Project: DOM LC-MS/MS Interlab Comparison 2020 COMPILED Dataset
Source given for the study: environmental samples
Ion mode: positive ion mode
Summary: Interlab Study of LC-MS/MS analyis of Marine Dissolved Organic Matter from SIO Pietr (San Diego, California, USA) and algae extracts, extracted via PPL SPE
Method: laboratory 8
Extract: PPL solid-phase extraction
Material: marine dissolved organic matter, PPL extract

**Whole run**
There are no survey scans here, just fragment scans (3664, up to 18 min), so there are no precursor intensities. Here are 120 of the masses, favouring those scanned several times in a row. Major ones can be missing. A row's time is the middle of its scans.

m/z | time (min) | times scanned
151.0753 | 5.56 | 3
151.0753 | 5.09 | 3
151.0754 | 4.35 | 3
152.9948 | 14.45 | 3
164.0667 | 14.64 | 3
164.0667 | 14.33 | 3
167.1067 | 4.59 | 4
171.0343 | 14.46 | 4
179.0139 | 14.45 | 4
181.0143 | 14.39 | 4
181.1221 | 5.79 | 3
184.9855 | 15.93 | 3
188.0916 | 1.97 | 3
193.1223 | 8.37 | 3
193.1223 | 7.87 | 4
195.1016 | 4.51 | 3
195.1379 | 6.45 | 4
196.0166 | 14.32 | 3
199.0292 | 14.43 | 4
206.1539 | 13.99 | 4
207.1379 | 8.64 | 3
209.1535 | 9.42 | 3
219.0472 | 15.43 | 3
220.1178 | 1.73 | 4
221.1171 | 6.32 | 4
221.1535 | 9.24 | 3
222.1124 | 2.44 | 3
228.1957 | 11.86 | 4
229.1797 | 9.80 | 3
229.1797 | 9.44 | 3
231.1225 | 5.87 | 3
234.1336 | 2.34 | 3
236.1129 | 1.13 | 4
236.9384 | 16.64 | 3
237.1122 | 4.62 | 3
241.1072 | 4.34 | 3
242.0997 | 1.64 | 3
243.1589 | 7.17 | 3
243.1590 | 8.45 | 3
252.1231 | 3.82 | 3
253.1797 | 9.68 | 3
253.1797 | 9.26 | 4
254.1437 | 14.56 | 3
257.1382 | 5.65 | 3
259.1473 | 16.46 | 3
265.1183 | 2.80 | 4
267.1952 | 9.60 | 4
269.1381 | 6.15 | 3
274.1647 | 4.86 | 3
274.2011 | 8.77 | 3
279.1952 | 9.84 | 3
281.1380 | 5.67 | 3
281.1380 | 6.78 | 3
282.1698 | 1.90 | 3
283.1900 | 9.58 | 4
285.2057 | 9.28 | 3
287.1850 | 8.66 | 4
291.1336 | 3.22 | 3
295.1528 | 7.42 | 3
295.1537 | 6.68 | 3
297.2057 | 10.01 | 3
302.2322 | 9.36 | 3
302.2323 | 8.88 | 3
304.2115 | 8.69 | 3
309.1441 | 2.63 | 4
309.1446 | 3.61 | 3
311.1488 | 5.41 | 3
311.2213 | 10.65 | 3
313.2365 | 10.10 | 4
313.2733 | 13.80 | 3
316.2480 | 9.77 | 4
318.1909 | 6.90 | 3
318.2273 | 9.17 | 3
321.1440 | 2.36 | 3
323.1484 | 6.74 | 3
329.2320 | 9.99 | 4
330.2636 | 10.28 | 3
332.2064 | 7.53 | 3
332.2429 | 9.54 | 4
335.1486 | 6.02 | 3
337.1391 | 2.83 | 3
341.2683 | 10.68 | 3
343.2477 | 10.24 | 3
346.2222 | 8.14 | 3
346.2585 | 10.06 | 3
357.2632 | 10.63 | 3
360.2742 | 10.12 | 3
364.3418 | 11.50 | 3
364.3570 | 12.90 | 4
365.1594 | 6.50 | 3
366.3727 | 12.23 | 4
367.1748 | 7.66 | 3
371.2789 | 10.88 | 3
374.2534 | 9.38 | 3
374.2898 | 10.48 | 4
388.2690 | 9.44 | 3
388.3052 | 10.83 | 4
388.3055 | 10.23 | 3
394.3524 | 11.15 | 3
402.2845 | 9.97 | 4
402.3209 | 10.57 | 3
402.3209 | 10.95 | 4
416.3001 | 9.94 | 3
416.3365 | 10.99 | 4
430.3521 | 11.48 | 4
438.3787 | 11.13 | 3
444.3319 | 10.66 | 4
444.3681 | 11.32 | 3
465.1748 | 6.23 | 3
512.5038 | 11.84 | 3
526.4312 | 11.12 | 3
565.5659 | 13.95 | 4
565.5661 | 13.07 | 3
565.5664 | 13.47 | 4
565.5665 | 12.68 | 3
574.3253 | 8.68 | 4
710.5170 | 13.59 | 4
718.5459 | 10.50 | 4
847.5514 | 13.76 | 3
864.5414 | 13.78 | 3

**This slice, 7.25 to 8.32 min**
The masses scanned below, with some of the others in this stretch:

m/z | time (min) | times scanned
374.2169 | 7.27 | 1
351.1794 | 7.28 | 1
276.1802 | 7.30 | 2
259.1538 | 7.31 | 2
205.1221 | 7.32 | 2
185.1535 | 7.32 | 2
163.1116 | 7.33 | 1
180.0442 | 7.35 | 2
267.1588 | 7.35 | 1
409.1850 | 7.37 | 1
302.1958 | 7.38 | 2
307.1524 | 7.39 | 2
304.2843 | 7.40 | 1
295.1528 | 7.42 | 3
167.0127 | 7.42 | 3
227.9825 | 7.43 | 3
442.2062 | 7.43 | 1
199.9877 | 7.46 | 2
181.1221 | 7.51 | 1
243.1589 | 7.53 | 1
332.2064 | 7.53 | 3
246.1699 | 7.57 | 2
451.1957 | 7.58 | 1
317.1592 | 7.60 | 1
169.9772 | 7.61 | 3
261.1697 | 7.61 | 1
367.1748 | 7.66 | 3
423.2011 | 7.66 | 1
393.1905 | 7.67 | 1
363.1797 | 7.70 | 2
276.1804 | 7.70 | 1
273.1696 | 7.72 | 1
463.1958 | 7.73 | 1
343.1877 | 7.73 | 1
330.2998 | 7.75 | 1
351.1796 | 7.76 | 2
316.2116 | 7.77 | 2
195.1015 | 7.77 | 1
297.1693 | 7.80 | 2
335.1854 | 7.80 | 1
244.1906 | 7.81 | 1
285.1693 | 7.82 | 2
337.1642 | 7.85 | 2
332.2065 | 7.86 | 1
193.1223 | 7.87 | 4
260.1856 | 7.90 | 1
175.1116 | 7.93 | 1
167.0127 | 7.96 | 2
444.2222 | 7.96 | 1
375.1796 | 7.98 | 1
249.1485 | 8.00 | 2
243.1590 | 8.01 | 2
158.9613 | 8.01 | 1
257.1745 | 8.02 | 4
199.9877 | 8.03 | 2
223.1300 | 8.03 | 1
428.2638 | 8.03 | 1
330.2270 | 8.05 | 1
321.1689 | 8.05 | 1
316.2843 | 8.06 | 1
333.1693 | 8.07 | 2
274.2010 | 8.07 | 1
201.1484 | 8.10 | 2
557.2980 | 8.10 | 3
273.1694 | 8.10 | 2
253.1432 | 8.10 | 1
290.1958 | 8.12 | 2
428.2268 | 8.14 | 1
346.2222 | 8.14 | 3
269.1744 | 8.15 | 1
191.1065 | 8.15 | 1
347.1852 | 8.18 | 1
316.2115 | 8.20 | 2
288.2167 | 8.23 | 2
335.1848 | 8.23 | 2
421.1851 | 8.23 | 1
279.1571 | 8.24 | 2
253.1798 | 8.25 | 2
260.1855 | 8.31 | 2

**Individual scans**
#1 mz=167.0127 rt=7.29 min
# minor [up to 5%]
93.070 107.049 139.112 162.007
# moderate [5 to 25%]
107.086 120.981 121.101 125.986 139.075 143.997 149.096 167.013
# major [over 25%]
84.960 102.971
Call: Likely inorganic or metal-containing ion. (p = 0.80)

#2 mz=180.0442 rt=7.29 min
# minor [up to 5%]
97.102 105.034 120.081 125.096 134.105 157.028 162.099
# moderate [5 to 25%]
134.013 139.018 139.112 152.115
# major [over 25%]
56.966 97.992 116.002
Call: Likely calcium adduct ion: CaC6H10N3O+. (p = 0.94)

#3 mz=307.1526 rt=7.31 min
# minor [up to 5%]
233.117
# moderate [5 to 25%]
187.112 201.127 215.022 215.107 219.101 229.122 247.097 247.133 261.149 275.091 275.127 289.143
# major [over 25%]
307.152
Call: Losses from the precursor: H2O to 289.143, CH4O to 275.127, CH2O2 to 261.149, C2H4O2 to 247.133.

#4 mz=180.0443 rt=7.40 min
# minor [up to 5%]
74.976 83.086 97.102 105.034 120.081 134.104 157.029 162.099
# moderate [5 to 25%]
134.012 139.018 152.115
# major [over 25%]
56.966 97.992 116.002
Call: Likely calcium adduct ion: CaC6H10N3O+. (p = 0.90)

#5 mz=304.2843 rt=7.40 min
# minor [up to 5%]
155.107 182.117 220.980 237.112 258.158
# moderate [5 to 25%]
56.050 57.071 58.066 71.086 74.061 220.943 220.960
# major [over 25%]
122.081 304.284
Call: Ion formula C17H38NO3+; adduct and structure open. (p = 0.90)

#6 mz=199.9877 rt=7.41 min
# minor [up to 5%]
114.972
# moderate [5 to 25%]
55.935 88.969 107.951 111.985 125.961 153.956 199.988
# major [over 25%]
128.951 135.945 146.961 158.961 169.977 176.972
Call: Likely inorganic or metal-containing ion. (p = 0.80)

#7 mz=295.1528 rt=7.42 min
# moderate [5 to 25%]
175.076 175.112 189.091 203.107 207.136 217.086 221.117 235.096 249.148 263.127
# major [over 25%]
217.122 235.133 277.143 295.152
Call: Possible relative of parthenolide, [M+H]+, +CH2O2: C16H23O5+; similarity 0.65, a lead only. Tentative formulas, best first: C11H24ClN4O3+ 0.16. Losses from the precursor: H2O to 277.143, CH4O to 263.127, CH2O2 to 249.148, C2H4O2 to 235.133.

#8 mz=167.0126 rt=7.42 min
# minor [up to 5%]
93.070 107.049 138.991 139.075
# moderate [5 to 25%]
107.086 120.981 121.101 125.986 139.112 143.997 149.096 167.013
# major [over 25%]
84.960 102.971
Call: Likely inorganic or metal-containing ion. (p = 0.80)

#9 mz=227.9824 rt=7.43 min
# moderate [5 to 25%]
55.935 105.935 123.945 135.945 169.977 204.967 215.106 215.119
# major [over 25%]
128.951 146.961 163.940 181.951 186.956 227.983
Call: Likely inorganic or metal-containing ion. (p = 0.80)

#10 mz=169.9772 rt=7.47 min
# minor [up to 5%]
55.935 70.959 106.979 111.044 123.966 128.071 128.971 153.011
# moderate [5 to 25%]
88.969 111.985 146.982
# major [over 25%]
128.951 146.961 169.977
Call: Likely inorganic or metal-containing ion. (p = 0.80)

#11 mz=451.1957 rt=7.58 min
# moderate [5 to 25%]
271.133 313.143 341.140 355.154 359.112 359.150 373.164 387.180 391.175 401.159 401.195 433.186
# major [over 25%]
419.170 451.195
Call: Fragments: 433.186 C23H29O8+, 419.170 C22H27O8+, 359.150 C20H23O6+, 341.140 C20H21O5+. Ion formula C23H31O9+; adduct and structure open. (p = 0.99)

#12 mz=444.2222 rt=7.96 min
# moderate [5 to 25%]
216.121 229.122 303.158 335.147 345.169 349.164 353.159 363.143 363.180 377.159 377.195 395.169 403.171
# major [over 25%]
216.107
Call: Ion formula C21H34NO9+; adduct and structure open. This scan alone may not settle the call.

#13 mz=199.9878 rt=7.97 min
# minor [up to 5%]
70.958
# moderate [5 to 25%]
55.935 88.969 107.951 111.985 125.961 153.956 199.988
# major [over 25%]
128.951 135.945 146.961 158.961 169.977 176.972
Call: Likely inorganic or metal-containing ion. (p = 0.80)

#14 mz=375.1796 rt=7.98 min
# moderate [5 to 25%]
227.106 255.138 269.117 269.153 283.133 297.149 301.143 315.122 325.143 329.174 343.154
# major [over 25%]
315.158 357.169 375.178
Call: Losses from the precursor: H2O to 357.169, CH4O to 343.154, CH2O2 to 329.174.

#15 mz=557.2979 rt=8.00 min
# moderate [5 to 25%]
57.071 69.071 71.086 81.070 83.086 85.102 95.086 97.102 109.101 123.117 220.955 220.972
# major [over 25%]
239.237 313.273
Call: Likely the lipid SQMG 16:0 (C25H48O11S, [M+H]+). (p = 0.71)

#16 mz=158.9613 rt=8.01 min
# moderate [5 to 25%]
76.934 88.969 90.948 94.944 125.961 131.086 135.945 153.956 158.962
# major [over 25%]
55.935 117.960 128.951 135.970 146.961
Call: Likely salt cluster ion. (p = 0.80)

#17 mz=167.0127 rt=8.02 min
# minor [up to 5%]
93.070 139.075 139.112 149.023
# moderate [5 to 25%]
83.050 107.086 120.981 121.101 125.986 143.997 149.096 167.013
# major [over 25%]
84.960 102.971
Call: Likely inorganic or metal-containing ion. (p = 0.80)

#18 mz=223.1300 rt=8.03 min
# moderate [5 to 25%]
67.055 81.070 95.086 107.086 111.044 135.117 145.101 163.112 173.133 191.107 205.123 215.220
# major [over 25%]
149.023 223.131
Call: Best ion formula, uncertain: C11H20NaO3+. This scan alone may not settle the call. Much of the strong signal is not assigned to this ion.

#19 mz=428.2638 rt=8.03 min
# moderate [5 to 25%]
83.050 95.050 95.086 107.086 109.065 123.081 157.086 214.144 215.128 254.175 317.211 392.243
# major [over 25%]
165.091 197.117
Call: C22H38NO7+; most likely C22H37NO7 as [M+H]+. No structure assigned. (p = 0.88)

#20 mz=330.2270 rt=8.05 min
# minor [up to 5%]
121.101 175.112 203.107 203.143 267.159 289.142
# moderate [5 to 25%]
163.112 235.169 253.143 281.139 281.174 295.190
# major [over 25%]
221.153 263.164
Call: Fragment formulas: 295.190 C17H27O4+, 281.174 C16H25O4+, 263.164 C16H23O3+, 235.169 C15H23O2+, 221.153 C14H21O2+, 163.112 C11H15O+. C17H32NO5+; most likely C17H28O5 as [M+NH4]+. No structure assigned. (p = 0.97)

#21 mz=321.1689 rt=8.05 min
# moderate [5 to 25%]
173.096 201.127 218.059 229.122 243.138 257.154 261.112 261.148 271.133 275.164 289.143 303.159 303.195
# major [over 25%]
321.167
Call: Losses from the precursor: H2O to 303.159, CH4O to 289.143, CH2O2 to 275.164, C2H4O2 to 261.148.

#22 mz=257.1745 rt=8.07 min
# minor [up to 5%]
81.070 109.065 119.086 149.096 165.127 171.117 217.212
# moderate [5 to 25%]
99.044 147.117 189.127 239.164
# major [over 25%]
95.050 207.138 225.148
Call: Assigned ions: 225.148 C13H21O3+, 207.138 C13H19O2+. Ion formula C14H25O4+; adduct and structure open. (p = 1.00)

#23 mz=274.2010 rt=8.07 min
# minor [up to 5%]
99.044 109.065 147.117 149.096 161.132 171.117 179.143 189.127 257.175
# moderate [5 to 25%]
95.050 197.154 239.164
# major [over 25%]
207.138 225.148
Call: Fragments: 239.164 C14H23O3+, 225.148 C13H21O3+, 207.138 C13H19O2+. C14H28NO4+; most likely C14H24O4 as [M+NH4]+. No structure assigned. (p = 1.00)

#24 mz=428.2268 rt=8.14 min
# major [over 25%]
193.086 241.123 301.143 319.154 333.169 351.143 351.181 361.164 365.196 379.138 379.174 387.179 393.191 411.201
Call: Ion formula C21H34NO8+; adduct and structure open. This scan alone may not settle the call.

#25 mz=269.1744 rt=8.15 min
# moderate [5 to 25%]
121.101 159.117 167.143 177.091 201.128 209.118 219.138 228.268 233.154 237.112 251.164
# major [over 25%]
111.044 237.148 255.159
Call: Assigned product ions: 255.159 C14H23O4+, 237.148 C14H21O3+, 111.044 C6H7O2+. Ion formula C15H25O4+; adduct and structure open. (p = 1.00)

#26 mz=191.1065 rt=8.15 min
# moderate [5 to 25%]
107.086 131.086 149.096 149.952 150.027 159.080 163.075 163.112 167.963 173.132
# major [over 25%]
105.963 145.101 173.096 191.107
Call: Ion formula C12H15O2+; adduct and structure open. (p = 1.00)

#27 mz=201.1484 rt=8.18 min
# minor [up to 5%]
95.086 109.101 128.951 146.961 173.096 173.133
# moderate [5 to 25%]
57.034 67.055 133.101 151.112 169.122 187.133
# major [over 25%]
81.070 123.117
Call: C11H21O3+; most likely C11H20O3 as [M+H]+. No structure assigned. (p = 0.95)

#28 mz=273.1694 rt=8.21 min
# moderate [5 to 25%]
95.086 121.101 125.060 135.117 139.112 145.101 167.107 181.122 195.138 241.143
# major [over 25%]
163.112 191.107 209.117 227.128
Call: C14H25O5+; most likely C14H24O5 as [M+H]+. No structure assigned. (p = 1.00)

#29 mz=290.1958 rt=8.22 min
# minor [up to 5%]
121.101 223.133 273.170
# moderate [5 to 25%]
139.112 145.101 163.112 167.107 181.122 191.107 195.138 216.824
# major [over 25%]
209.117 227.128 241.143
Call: Elutes with scan 28, and the two masses fit one molecule, C14H24O5, as [M+H]+ there and [M+NH4]+ here. So this ion is probably C14H28NO5+.

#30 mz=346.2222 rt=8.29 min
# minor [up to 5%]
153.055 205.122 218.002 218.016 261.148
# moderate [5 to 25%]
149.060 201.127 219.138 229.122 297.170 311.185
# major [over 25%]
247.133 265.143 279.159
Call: Ion formula C17H32NO6+; adduct and structure open. (p = 1.00)

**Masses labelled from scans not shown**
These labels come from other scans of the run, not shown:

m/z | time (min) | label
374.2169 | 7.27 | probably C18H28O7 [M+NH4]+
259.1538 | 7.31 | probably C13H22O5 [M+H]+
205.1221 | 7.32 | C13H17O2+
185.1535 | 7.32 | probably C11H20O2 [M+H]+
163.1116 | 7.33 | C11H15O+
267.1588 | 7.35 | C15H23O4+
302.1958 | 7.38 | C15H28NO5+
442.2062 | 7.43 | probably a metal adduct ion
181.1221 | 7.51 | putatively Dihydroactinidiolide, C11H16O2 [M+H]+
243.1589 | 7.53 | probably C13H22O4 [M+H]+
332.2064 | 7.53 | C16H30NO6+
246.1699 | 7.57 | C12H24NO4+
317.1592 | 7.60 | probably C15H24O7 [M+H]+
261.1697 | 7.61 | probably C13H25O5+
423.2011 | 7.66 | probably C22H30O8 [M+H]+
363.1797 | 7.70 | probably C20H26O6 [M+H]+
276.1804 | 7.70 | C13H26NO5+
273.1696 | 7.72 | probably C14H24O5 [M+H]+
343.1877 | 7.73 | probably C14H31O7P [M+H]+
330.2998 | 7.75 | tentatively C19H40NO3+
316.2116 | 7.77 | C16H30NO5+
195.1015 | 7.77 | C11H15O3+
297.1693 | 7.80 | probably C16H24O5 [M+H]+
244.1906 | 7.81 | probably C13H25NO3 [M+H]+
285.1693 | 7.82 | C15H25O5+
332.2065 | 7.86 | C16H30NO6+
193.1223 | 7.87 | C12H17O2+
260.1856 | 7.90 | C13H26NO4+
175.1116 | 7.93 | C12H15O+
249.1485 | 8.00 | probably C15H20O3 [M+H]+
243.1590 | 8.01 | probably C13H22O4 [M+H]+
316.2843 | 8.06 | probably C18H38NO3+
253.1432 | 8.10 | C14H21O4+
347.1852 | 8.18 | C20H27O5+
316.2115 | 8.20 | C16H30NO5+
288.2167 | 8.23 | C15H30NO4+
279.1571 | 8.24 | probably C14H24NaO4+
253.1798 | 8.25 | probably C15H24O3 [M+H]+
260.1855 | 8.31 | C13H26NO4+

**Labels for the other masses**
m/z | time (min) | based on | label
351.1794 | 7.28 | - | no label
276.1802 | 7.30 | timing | probably [M+NH4]+ of the molecule that gives 259.1538 (C13H22O5)
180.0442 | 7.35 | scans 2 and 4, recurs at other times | probably a calcium adduct ion (perhaps background, or a peak's tail)
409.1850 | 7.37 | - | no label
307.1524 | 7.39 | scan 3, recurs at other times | no label (perhaps background, or a peak's tail)
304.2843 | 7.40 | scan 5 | C17H38NO3+
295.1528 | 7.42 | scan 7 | no label
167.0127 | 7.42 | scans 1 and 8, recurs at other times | probably an inorganic or metal-containing ion (perhaps background, or a peak's tail)
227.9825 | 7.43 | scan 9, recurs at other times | probably an inorganic or metal-containing ion (perhaps background, or a peak's tail)
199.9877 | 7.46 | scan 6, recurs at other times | probably an inorganic or metal-containing ion (perhaps background, or a peak's tail)
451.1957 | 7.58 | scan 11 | C23H31O9+
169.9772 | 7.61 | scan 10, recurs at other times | probably an inorganic or metal-containing ion (perhaps background, or a peak's tail)
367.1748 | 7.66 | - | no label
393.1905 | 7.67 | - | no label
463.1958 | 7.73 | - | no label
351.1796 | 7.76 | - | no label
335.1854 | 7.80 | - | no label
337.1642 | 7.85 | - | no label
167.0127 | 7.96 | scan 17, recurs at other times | probably an inorganic or metal-containing ion (perhaps background, or a peak's tail)
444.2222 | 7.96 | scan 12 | probably C21H34NO9+
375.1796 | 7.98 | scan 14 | no label
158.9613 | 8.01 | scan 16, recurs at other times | probably a salt cluster ion (perhaps background, or a peak's tail)
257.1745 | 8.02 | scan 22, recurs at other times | C14H25O4+ (perhaps background, or a peak's tail)
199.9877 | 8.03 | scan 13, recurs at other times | probably an inorganic or metal-containing ion (perhaps background, or a peak's tail)
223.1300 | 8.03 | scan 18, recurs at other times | tentatively C11H20NaO3+ (the spectrum may be mixed) (perhaps background, or a peak's tail)
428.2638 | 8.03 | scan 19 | probably C22H37NO7 [M+H]+
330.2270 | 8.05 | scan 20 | probably C17H28O5 [M+NH4]+
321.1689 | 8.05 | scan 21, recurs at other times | no label (perhaps background, or a peak's tail)
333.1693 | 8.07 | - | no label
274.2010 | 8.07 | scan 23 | probably C14H24O4 [M+NH4]+
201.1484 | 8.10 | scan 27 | probably C11H20O3 [M+H]+
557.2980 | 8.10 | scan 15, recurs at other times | likely SQMG 16:0, C25H48O11S [M+H]+ (perhaps background, or a peak's tail)
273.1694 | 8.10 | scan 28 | probably C14H24O5 [M+H]+
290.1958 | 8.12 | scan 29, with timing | probably [M+NH4]+ of the molecule that gives 273.1694 (C14H24O5)
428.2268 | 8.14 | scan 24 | probably C21H34NO8+
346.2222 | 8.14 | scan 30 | C17H32NO6+
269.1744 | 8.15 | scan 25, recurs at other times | C15H25O4+ (perhaps background, or a peak's tail)
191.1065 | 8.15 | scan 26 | C12H15O2+
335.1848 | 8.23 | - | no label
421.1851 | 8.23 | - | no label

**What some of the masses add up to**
- At 7.31 min, 2 masses probably come from one molecule, C13H22O5: 259.1538 [M+H]+ and 276.1802 [M+NH4]+.
- At 8.10 min, 2 masses probably come from one molecule, C14H24O5: 273.1694 [M+H]+ and 290.1958 [M+NH4]+.